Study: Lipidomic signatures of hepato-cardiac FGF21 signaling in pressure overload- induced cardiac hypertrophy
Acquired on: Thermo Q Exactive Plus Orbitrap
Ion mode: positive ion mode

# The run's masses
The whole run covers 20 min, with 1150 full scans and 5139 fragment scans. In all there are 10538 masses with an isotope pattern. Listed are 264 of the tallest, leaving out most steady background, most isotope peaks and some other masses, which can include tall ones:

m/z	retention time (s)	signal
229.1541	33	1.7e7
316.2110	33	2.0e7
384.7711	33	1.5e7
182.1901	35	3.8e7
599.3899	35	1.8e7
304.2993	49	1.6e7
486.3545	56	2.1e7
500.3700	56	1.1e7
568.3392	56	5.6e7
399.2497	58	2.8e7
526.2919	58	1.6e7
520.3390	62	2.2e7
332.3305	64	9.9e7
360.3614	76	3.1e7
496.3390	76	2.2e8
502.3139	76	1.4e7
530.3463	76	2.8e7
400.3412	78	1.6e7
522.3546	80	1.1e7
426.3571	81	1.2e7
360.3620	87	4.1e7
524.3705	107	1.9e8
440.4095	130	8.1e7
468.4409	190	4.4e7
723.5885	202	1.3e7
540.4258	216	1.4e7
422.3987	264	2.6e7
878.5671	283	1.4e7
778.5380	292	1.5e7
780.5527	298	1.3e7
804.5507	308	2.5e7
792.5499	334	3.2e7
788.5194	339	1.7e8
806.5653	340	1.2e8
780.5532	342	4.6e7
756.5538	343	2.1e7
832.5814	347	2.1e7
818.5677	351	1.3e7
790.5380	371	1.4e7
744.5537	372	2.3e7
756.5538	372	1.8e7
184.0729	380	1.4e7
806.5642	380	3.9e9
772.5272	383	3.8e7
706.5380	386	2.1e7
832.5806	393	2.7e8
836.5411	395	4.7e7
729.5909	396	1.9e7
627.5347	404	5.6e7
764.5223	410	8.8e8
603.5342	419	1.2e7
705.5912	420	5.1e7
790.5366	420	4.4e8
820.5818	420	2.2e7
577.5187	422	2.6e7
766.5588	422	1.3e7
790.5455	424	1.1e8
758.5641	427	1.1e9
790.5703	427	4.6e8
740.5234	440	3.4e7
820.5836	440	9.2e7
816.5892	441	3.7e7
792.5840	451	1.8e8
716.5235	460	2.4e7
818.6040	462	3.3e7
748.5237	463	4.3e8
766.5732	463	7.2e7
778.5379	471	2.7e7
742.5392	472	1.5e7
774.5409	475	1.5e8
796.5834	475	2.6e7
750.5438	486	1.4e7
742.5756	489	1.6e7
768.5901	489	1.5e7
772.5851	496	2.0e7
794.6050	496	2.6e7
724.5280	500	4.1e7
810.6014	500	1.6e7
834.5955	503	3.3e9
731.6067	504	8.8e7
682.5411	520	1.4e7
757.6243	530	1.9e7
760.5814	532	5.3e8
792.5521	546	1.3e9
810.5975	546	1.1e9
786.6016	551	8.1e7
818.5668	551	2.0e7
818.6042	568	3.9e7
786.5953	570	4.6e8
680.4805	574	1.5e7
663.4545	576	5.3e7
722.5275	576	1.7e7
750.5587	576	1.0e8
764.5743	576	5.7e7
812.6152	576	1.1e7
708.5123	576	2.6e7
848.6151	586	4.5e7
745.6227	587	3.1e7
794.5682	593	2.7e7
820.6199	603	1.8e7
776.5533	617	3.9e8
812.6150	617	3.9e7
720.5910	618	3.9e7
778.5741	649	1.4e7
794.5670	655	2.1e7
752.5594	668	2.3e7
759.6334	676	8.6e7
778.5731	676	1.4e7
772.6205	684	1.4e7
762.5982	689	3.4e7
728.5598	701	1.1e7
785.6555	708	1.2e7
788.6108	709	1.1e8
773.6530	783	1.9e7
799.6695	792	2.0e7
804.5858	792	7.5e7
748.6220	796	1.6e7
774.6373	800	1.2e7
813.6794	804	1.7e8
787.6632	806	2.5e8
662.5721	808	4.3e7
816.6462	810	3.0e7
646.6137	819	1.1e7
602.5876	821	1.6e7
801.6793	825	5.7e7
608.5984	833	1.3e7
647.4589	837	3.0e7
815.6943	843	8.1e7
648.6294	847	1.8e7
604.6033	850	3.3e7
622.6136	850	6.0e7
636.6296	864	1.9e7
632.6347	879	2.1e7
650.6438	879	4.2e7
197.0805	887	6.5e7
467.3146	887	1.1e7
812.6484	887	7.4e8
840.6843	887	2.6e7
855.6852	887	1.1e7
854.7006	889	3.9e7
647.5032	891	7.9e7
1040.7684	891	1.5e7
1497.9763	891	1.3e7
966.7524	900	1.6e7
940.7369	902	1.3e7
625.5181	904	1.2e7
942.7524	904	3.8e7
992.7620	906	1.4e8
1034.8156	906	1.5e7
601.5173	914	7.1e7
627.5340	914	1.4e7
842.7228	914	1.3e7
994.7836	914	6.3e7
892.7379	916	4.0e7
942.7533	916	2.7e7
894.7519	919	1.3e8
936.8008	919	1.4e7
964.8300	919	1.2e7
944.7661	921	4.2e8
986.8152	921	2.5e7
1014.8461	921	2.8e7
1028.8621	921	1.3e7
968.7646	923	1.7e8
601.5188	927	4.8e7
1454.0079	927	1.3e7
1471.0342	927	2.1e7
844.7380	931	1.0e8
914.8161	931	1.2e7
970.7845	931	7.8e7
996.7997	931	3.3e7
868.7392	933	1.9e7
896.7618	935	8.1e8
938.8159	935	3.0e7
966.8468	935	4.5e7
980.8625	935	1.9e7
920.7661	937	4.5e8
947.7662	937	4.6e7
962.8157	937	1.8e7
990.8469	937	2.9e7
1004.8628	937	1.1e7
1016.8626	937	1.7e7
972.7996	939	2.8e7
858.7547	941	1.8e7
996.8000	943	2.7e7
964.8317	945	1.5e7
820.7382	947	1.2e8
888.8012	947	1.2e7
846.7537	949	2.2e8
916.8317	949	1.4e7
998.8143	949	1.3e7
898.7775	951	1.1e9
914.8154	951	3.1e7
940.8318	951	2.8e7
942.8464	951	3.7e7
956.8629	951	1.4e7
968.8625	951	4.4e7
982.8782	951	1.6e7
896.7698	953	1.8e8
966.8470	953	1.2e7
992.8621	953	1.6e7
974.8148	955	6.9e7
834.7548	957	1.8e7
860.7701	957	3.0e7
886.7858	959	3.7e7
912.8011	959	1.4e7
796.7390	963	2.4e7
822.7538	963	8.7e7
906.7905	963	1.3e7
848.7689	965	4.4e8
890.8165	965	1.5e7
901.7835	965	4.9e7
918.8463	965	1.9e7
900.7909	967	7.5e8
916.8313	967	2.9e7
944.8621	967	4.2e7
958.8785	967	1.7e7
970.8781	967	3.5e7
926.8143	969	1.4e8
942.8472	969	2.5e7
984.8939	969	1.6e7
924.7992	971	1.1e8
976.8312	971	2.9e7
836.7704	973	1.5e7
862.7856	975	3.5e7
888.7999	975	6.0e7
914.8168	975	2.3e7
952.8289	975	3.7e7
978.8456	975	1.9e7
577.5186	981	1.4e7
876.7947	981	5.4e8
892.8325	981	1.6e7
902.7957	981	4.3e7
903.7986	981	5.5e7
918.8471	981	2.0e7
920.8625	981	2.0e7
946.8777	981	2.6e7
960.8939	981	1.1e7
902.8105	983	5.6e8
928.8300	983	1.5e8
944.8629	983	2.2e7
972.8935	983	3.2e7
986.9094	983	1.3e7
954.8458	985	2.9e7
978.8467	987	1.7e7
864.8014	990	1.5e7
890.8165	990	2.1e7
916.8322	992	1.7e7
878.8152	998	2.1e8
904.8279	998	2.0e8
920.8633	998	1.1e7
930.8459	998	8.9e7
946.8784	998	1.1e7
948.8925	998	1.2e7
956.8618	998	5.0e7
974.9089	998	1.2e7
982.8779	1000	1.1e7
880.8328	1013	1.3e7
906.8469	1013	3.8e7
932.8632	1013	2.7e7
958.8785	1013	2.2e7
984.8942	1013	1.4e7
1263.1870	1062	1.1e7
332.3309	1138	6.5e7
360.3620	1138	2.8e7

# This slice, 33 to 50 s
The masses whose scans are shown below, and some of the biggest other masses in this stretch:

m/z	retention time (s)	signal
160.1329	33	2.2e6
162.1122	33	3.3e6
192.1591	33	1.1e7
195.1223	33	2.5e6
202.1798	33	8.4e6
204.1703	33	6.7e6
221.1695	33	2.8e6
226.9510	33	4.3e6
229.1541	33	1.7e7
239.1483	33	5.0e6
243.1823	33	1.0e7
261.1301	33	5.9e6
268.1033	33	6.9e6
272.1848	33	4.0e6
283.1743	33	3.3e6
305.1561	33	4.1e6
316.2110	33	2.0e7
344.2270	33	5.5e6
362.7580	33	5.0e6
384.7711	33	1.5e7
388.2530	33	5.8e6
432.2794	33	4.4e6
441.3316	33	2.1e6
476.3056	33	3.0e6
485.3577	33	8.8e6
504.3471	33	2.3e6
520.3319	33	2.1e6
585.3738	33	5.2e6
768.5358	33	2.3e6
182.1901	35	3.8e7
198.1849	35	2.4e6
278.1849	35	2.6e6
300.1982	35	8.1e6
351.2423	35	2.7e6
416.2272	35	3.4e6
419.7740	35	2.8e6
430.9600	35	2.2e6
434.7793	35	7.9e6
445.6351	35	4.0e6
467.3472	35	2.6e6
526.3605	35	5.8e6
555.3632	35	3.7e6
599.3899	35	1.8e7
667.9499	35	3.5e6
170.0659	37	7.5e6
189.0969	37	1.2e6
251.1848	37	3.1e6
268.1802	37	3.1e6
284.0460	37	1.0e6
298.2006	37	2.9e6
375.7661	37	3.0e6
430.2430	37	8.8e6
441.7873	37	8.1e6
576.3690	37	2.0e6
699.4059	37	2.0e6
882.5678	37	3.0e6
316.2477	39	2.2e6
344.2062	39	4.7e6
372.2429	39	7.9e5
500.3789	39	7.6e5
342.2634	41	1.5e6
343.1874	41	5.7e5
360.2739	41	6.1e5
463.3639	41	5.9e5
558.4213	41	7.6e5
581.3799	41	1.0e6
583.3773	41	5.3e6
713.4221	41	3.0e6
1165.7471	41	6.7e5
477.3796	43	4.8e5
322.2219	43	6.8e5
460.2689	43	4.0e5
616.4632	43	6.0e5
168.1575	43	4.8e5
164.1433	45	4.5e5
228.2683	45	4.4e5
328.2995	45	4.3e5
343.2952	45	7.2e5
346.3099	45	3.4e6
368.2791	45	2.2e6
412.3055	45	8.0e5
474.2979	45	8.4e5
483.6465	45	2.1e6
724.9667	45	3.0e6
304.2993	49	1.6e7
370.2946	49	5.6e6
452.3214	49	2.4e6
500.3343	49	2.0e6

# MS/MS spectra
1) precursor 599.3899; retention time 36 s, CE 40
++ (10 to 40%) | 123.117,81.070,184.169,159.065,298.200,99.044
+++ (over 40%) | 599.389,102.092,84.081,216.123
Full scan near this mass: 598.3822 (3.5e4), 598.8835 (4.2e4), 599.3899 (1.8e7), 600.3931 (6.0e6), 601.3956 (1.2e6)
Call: Low-mass fragments fit 123.117 C9H15+, 84.081 C5H10N+, 81.070 C6H9+. Possible markers: 84.081 (lysine or pipecolate immonium). Formula candidates: C31H55N2O9+, score 0.43.

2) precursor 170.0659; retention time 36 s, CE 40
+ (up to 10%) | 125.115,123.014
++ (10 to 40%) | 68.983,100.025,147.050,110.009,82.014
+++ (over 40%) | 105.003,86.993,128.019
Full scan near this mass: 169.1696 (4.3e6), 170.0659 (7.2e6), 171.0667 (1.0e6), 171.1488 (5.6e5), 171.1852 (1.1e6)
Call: Probably not a sample metabolite as such: magnesium adduct ion, MgC6H12NO3+. Confidence 0.86.

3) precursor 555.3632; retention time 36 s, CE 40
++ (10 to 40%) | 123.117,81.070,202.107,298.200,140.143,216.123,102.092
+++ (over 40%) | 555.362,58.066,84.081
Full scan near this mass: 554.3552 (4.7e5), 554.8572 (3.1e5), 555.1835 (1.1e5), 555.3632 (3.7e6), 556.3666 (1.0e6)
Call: C29H51N2O8+; most likely C29H50N2O8 as [M+H]+. No structure assigned. Confidence 0.87.
Annotated peaks: m/z 555.362 C29H51N2O8+ (precursor); m/z 216.123 C10H18NO4+; m/z 140.143 C9H18N+; m/z 123.117 C9H15+; m/z 102.092 C5H12NO+; m/z 84.081 C5H10N+; m/z 81.070 C6H9+; m/z 58.066 C3H8N+

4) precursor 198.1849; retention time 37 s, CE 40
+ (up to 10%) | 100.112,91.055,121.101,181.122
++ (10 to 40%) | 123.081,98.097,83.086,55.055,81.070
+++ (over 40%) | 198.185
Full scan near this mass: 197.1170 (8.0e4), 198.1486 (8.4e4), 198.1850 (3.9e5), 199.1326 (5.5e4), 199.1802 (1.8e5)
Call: Ion formula probably C12H24NO+. Confidence 0.86.
Annotated peaks: m/z 198.185 C12H24NO+ (precursor); m/z 121.101 C9H13+; m/z 100.112 C6H14N+; m/z 98.097 C6H12N+; m/z 91.055 C7H7+; m/z 83.086 C6H11+; m/z 81.070 C6H9+; m/z 55.055 C4H7+

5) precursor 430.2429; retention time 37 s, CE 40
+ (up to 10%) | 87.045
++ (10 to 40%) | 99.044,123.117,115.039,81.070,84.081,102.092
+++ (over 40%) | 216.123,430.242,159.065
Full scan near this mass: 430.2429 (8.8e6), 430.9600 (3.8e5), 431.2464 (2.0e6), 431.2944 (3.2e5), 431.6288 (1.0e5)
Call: [M+H]+ of C21H35NO8, probably COC(=O)CCC(=O)OCCN1C(C)(C)CC(OC(=O)CCC(=O)OC)CC1(C)C. Confidence 0.76. Likely class: Carboxylic acids and derivatives.
Chance of each structure for C21H35NO8 [M+H]+: COC(=O)CCC(=O)OCCN1C(C)(C)CC(OC(=O)CCC(=O)OC)CC1(C)C: 0.76; something else: 0.24
Annotated peaks: m/z 430.242 C21H36NO8+ (precursor); m/z 216.123 C10H18NO4+; m/z 159.065 C7H11O4+ (piece *CCOC(=O)CCC(=O)OC); m/z 123.117 C9H15+; m/z 115.039 C5H7O3+ (piece *C(=O)CCC(=O)OC); m/z 102.092 C5H12NO+; m/z 99.044 C5H7O2+; m/z 87.045 C4H7O2+ (piece *CCC(=O)OC); m/z 84.081 C5H10N+ tetrahydropyridinium (piperidine type); m/z 81.070 C6H9+

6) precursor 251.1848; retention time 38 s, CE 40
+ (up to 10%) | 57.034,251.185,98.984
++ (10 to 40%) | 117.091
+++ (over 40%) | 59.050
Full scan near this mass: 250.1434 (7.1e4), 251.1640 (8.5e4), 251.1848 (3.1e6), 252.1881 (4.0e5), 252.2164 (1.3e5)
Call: Tentatively Tetrapropylene glycol, CC(O)COC(C)COC(C)COC(C)CO (C12H26O5, [M+H]+). Confidence 0.53. Likely class: Organooxygen compounds.
Chance of each structure for C12H26O5 [M+H]+: Tetrapropylene glycol, CC(O)COC(C)COC(C)COC(C)CO: 0.53; CC(O)COCC(C)OC(C)COCC(C)O: 0.07; 1-[2-[2-(2-hydroxypropoxy)propoxy]propoxy]propan-2-ol, CC(O)COCC(C)OCC(C)OCC(C)O: 0.06; 3-[3-[3-(3-hydroxypropoxy)propoxy]propoxy]propan-1-ol, OCCCOCCCOCCCOCCCO: 0.04; something else: 0.30
Annotated peaks: m/z 251.185 C12H27O5+ (precursor); m/z 117.091 C6H13O2+; m/z 59.050 C3H7O+; m/z 57.034 C3H5O+

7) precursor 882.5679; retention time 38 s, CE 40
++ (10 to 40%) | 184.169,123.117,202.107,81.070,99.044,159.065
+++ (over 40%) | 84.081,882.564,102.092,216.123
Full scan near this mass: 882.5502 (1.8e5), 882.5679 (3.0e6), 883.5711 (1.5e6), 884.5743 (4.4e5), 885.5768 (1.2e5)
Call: Low-mass fragments fit 123.117 C9H15+, 84.081 C5H10N+, 81.070 C6H9+. Possible markers: 84.081 (lysine or pipecolate immonium).

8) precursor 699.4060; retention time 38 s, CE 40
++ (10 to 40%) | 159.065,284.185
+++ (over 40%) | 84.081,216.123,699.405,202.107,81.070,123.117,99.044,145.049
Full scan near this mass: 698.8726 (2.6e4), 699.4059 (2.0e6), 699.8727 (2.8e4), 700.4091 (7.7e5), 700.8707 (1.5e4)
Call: Low-mass fragments fit 123.117 C9H15+, 84.081 C5H10N+, 81.070 C6H9+. Possible markers: 84.081 (lysine or pipecolate immonium). Formula candidates: C35H59N2O12+, score 0.10.

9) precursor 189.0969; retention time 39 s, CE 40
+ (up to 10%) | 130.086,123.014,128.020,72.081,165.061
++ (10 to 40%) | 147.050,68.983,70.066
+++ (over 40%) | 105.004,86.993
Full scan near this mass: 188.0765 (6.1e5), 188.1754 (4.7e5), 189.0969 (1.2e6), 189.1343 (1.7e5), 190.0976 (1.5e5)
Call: Losses from the precursor: C3H6 to 147.050.

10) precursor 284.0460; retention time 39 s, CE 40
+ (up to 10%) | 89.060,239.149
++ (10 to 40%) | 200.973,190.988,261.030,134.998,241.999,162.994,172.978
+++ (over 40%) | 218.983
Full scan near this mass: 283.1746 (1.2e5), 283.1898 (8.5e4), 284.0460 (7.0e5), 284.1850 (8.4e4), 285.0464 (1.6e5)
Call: Low-mass fragments fit 89.060 C4H9O2+.

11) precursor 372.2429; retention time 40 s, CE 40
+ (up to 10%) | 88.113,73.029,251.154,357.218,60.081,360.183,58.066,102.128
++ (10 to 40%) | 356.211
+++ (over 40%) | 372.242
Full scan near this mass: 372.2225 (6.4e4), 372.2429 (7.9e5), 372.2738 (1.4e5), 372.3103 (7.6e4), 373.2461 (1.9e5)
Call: [M]+ of C25H30N3, probably Gentian violet cation, CN(C)c1ccc(C(=C2C=CC(=[N+](C)C)C=C2)c2ccc(N(C)C)cc2)cc1. Confidence 0.83. Likely class: Benzene and substituted derivatives.
Chance of each structure: Gentian violet cation, CN(C)c1ccc(C(=C2C=CC(=[N+](C)C)C=C2)c2ccc(N(C)C)cc2)cc1 as [M]+: 0.83; methylrosaniline, CN(C)c1ccc(C(O)(c2ccc(N(C)C)cc2)c2ccc(N(C)C)cc2)cc1 as [M+H-H2O]+: 0.06; something else: 0.11
Annotated peaks: m/z 372.242 C25H30N3+ (precursor); m/z 356.211 C24H26N3+; m/z 251.154 C17H19N2+; m/z 88.113 C5H14N+

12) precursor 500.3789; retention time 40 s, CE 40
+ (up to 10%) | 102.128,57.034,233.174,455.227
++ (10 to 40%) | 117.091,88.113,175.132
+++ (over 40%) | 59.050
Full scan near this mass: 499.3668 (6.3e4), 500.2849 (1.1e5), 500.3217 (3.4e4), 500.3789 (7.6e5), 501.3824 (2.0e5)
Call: [M+NH4]+ of C24H50O9, probably PPG (8), CC(O)COC(C)COC(C)COC(C)COC(C)COC(C)COC(C)COC(C)CO. Confidence 0.71. Likely class: Organooxygen compounds.
Chance of each structure for C24H50O9 [M+NH4]+: PPG (8), CC(O)COC(C)COC(C)COC(C)COC(C)COC(C)COC(C)COC(C)CO: 0.71; CC(O)COC(C)COC(C)COC(C)COCC(C)OCC(C)OCC(C)OCC(C)O: 0.06; something else: 0.23
Annotated peaks: m/z 233.174 C12H25O4+; m/z 117.091 C6H13O2+; m/z 59.050 C3H7O+; m/z 57.034 C3H5O+

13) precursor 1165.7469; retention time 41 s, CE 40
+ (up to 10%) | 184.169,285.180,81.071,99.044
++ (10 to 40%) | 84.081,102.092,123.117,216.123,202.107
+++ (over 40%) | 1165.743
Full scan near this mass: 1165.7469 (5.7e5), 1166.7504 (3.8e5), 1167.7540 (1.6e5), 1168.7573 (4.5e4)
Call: Low-mass fragments fit 123.117 C9H15+, 84.081 C5H10N+, 81.071 C6H9+. Possible markers: 84.081 (lysine or pipecolate immonium).

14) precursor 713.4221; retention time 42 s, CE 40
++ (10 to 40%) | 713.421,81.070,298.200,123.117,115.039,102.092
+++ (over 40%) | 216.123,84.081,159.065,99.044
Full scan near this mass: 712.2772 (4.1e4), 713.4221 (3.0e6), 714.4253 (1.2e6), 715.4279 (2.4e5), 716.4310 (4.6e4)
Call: Ion formula probably C36H61N2O12+. Confidence 0.67.
Annotated peaks: m/z 713.421 C36H61N2O12+ (precursor); m/z 216.123 C10H18NO4+; m/z 159.065 C7H11O4+; m/z 123.117 C9H15+; m/z 115.039 C5H7O3+; m/z 102.092 C5H12NO+; m/z 99.044 C5H7O2+; m/z 84.081 C5H10N+; m/z 81.070 C6H9+

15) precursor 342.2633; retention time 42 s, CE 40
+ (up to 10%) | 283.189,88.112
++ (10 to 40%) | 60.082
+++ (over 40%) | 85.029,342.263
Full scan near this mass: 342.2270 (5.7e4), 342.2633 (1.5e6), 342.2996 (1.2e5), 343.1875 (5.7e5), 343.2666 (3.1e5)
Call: CAR 12:1, C19H35NO4, [M+H]+; acylcarnitine by its class-specific fragments.
Annotated peaks: m/z 342.263 C19H36NO4+ (precursor); m/z 88.112 C5H14N+; m/z 85.029 C4H5O2+; m/z 60.082 C3H10N+

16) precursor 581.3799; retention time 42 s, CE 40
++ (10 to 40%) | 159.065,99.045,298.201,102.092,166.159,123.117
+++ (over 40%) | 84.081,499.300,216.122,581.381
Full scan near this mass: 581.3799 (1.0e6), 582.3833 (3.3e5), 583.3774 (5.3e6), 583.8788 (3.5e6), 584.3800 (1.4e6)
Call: Low-mass fragments fit 166.159 C11H20N+, 123.117 C9H15+, 99.045 C5H7O2+, 84.081 C5H10N+. Possible markers: 84.081 (lysine or pipecolate immonium). Formula candidates: C31H53N2O8+, score 0.16.

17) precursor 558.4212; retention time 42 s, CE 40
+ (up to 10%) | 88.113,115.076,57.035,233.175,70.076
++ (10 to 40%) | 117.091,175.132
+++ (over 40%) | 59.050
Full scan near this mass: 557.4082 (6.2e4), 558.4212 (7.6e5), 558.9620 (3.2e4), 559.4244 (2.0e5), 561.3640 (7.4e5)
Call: C27H56O10, seen as [M+NH4]+; assigned to PPG (9), CC(O)COC(C)COC(C)COC(C)COC(C)COC(C)COC(C)COC(C)COC(C)CO. Confidence 0.96. Likely class: Organooxygen compounds.
Chance of each structure for C27H56O10 [M+NH4]+: PPG (9), CC(O)COC(C)COC(C)COC(C)COC(C)COC(C)COC(C)COC(C)COC(C)CO: 0.96; something else: 0.04
Annotated peaks: m/z 233.175 C12H25O4+; m/z 117.091 C6H13O2+; m/z 115.076 C6H11O2+; m/z 59.050 C3H7O+; m/z 57.035 C3H5O+

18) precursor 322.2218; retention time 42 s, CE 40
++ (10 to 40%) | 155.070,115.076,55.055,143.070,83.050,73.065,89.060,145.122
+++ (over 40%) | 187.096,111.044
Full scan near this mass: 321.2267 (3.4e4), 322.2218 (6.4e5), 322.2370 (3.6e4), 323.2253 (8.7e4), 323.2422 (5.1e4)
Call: Ion formula C15H32NO6+; adduct and structure open. Confidence 1.00.
Annotated peaks: m/z 155.070 C8H11O3+; m/z 145.122 C8H17O2+; m/z 143.070 C7H11O3+; m/z 115.076 C6H11O2+; m/z 111.044 C6H7O2+; m/z 89.060 C4H9O2+; m/z 83.050 C5H7O+; m/z 73.065 C4H9O+; m/z 55.055 C4H7+

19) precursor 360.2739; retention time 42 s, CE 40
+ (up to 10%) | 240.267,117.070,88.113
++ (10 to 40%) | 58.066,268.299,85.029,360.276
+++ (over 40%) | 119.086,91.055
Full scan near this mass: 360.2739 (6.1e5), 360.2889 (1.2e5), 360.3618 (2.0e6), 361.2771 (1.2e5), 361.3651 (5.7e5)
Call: Ion formula probably C19H38NO5+. Confidence 0.66. The spectrum may be mixed.
Annotated peaks: m/z 360.276 C19H38NO5+ (precursor); m/z 119.086 C9H11+; m/z 117.070 C9H9+; m/z 91.055 C7H7+; m/z 85.029 C4H5O2+; m/z 58.066 C3H8N+

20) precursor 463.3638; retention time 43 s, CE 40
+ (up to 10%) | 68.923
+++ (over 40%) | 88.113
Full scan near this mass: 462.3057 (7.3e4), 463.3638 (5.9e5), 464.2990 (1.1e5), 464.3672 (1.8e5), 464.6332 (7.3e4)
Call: Low-mass fragments fit 88.113 C5H14N+. Formula candidates: C26H47N4O3+, score 0.72. Top candidate: [M+H]+ of C26H46N4O3.

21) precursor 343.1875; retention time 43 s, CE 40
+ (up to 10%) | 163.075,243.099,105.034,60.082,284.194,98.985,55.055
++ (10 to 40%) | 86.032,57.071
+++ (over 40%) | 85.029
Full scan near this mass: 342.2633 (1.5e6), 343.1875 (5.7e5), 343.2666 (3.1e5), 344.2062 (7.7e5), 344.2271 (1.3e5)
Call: Low-mass fragments fit 85.029 C4H5O2+, 60.082 C3H10N+, 57.071 C4H9+, 55.055 C4H7+. Possible markers: 85.029 (the acylcarnitine marker). Formula candidates: C19H28NaO4+, score 0.11.

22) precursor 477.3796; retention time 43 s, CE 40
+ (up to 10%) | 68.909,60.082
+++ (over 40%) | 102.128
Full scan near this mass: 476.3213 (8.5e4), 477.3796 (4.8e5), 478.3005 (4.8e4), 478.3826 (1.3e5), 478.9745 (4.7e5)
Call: Low-mass fragments fit 102.128 C6H16N+. Formula candidates: C27H49N4O3+, score 0.32.

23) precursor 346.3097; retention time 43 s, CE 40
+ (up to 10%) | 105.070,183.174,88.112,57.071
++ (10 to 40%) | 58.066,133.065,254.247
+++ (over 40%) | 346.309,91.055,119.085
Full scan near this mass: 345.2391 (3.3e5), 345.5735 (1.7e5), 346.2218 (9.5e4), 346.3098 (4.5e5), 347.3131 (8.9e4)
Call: Ion formula C23H40NO+; adduct and structure open. Confidence 0.97. Likely class: Benzene and substituted derivatives.
Chance of each structure for C23H40NO [M]+: CCCCCCCCCCCC(=O)CC[N+](C)(C)Cc1ccccc1 (in silico): 0.19; something else: 0.81
Annotated peaks: m/z 346.309 C23H40NO+ (precursor); m/z 254.247 C16H32NO+; m/z 183.174 C12H23O+; m/z 133.065 C9H9O+; m/z 119.085 C9H11+; m/z 105.070 C8H9+; m/z 91.055 C7H7+; m/z 88.112 C5H14N+; m/z 58.066 C3H8N+; m/z 57.071 C4H9+

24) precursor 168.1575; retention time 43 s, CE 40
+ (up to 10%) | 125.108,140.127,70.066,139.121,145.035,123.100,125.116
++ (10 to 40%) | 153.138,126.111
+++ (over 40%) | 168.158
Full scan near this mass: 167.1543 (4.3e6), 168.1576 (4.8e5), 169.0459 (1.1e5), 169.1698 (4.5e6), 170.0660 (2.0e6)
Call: Ion formula C10H19N2+; adduct and structure open. What was isolated is the M+1 isotope of that ion. Confidence 0.96.

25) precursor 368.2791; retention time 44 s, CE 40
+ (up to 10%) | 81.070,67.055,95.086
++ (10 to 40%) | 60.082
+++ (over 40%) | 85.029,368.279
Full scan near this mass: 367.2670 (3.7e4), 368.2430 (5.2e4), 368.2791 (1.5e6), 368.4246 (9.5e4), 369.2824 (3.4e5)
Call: Lipid: CAR 14:2 (C21H37NO4, [M+H]+).
Annotated peaks: m/z 368.279 C21H38NO4+ (precursor); m/z 85.029 C4H5O2+; m/z 81.070 C6H9+; m/z 67.055 C5H7+; m/z 60.082 C3H10N+

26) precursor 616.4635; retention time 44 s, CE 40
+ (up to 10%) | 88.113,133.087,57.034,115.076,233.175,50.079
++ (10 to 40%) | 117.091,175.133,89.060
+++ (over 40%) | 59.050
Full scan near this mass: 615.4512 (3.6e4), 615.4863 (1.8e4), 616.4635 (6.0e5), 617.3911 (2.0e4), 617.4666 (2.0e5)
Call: [M+NH4]+ of C30H62O11, probably PPG (10), CC(O)COC(C)COC(C)COC(C)COC(C)COC(C)COC(C)COC(C)COC(C)COC(C)CO. Confidence 0.79. Likely class: Organooxygen compounds.
Chance of each structure for C30H62O11 [M+NH4]+: PPG (10), CC(O)COC(C)COC(C)COC(C)COC(C)COC(C)COC(C)COC(C)COC(C)COC(C)CO: 0.79; CC(O)COC(C)COC(C)COC(C)COC(C)COCC(C)OCC(C)OCC(C)OCC(C)OCC(C)O: 0.06; something else: 0.15
Annotated peaks: m/z 233.175 C12H25O4+; m/z 175.133 C9H19O3+; m/z 133.087 C6H13O3+; m/z 117.091 C6H13O2+; m/z 115.076 C6H11O2+; m/z 89.060 C4H9O2+ (piece *COC(C)CO); m/z 59.050 C3H7O+; m/z 57.034 C3H5O+

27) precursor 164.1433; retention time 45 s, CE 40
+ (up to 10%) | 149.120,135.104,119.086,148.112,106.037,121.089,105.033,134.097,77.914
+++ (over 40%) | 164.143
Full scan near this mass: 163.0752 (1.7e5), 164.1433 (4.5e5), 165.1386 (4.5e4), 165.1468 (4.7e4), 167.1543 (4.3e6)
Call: C11H18N+; most likely C11H17N as [M+H]+. No structure assigned. Confidence 0.93.
Annotated peaks: m/z 164.143 C11H18N+ (precursor); m/z 149.120 C10H15N+•; m/z 148.112 C10H14N+; m/z 135.104 C9H13N+•; m/z 134.097 C9H12N+; m/z 121.089 C8H11N+•; m/z 119.086 C9H11+

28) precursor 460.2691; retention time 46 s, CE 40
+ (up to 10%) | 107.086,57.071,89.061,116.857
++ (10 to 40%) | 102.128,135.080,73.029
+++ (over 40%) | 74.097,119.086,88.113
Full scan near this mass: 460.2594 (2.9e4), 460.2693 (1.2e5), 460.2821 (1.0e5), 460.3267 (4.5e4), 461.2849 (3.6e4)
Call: Formula candidates: C26H38NO6+, score 0.71. If C26H38NO6+: assigned product ions: 135.080 C9H11O+, 119.086 C9H11+, 107.086 C8H11+, 102.128 C6H16N+, 88.113 C5H14N+, 74.097 C4H12N+, 73.029 C3H5O2+, 57.071 C4H9+. The spectrum may be mixed.

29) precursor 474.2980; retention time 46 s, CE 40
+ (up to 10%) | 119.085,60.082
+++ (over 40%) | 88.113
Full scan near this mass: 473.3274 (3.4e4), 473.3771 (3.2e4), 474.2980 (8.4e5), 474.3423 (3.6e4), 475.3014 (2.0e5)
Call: Low-mass fragments fit 119.085 C9H11+, 88.113 C5H14N+.

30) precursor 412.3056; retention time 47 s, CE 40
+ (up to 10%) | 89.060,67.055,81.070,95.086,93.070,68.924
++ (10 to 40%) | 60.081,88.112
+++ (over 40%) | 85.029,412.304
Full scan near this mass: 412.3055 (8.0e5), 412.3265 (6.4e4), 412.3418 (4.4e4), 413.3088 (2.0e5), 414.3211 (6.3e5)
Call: acylcarnitine; CAR 16:2;O; C23H41NO5; [M+H]+. Only the carbons, unsaturation and extra oxygens of the chain are known.
Annotated peaks: m/z 412.304 C23H42NO5+ (precursor); m/z 95.086 C7H11+; m/z 93.070 C7H9+; m/z 88.112 C5H14N+; m/z 85.029 C4H5O2+; m/z 81.070 C6H9+; m/z 67.055 C5H7+; m/z 60.081 C3H10N+

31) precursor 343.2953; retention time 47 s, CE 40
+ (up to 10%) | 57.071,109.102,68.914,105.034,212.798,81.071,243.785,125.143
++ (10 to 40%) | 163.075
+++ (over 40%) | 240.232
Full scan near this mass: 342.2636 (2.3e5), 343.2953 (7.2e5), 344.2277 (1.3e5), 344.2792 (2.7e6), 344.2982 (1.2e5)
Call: Ion formula C19H39N2O3+; adduct and structure open. Confidence 1.00. Likely class: Carboxylic acids and derivatives.
Annotated peaks: m/z 240.232 C15H30NO+; m/z 163.075 C10H11O2+; m/z 109.102 C8H13+; m/z 105.034 C7H5O+; m/z 81.071 C6H9+; m/z 57.071 C4H9+

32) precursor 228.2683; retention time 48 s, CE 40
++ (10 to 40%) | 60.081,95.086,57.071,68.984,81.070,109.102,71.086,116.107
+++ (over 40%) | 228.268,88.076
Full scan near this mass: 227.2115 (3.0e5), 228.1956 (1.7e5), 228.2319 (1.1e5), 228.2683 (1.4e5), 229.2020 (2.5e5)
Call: Low-mass fragments fit 71.086 C5H11+, 60.081 C3H10N+, 57.071 C4H9+. The spectrum may be mixed.

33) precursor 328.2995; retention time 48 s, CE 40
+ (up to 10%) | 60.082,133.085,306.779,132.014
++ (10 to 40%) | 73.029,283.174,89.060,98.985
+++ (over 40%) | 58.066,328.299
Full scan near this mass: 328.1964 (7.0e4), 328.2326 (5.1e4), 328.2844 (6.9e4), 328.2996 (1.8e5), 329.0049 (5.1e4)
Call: Ion formula C23H38N+; adduct and structure open. Another ion of the same compound would help confirm this. Confidence 0.97.
Annotated peaks: m/z 328.299 C23H38N+ (precursor); m/z 60.082 C3H10N+; m/z 58.066 C3H8N+

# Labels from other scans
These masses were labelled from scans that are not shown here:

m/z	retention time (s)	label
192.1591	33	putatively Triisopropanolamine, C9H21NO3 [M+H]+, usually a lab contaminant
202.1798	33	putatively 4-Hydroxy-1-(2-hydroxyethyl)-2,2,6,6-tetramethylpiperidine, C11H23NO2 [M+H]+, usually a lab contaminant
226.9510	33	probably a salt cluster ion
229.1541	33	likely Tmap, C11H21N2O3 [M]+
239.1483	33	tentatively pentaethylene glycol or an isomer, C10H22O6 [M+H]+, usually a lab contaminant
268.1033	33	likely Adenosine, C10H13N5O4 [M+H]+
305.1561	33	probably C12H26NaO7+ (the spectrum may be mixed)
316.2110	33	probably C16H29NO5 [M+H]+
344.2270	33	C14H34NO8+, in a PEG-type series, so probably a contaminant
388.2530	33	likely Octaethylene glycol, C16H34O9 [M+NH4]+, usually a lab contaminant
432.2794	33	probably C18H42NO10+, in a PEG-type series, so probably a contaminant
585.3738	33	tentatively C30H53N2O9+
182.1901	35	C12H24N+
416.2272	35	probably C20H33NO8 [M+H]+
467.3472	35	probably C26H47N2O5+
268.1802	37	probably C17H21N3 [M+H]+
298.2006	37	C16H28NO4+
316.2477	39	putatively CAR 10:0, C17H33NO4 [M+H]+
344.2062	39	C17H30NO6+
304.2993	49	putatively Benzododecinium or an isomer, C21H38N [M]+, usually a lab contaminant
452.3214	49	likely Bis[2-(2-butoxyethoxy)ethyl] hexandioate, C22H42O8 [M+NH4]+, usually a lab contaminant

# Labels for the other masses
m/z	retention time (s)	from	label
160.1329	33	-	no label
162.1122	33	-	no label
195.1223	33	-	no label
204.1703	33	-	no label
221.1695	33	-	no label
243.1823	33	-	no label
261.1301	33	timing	probably [M+Na]+ of the molecule that gives 239.1483 (tentatively pentaethylene glycol or an isomer), usually a lab contaminant
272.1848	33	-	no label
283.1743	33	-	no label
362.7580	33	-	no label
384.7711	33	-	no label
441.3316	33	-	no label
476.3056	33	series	probably an ethoxylated polymer, one of a series with steps of C2H4O
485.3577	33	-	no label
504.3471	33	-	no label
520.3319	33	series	probably an ethoxylated polymer, one of a series with steps of C2H4O
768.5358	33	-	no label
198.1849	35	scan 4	tentatively C12H24NO+
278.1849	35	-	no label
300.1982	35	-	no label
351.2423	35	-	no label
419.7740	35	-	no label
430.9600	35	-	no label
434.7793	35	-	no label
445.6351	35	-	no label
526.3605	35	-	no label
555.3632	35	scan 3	probably C29H50N2O8 [M+H]+
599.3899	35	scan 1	no label
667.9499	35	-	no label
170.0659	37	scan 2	probably a magnesium adduct ion
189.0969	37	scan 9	no label
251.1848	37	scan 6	tentatively Tetrapropylene glycol, C12H26O5 [M+H]+, usually a lab contaminant
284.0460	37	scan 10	no label
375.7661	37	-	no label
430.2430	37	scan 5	likely COC(=O)CCC(=O)OCCN1C(C)(C)CC(OC(=O)CCC(=O)OC)CC1(C)C, C21H35NO8 [M+H]+, usually a lab contaminant
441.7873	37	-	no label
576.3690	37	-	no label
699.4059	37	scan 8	no label
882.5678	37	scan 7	no label
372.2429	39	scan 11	likely Gentian violet cation, C25H30N3 [M]+, usually a lab contaminant
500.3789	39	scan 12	likely PPG (8), C24H50O9 [M+NH4]+, usually a lab contaminant
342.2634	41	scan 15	CAR 12:1, C19H35NO4 [M+H]+
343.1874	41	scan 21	no label
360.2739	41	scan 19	tentatively C19H38NO5+ (the spectrum may be mixed)
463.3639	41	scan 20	no label
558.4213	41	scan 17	PPG (9), C27H56O10 [M+NH4]+, usually a lab contaminant
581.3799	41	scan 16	no label
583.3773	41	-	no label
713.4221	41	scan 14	tentatively C36H61N2O12+
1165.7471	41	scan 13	no label
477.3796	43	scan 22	no label
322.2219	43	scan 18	C15H32NO6+
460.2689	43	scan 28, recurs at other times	no label (perhaps background, or a peak's tail)
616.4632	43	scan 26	likely PPG (10), C30H62O11 [M+NH4]+, usually a lab contaminant
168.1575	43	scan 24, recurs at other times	perhaps an isotope peak of C10H19N2+ (perhaps background, or a peak's tail)
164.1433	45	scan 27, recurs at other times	probably C11H17N [M+H]+ (perhaps background, or a peak's tail)
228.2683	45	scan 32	no label
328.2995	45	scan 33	probably C23H38N+
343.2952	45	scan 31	C19H39N2O3+
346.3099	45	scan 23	C23H40NO+
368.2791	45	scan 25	CAR 14:2, C21H37NO4 [M+H]+
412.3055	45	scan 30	CAR 16:2;O, C23H41NO5 [M+H]+
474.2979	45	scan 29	no label
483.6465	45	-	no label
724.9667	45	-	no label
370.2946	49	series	probably an ethoxylated polymer, one of a series with steps of C2H4O
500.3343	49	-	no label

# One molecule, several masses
- At 33 s, 2 masses probably come from one molecule, tentatively pentaethylene glycol or an isomer (C10H22O6), usually a lab contaminant: 239.1483 [M+H]+ and 261.1301 [M+Na]+.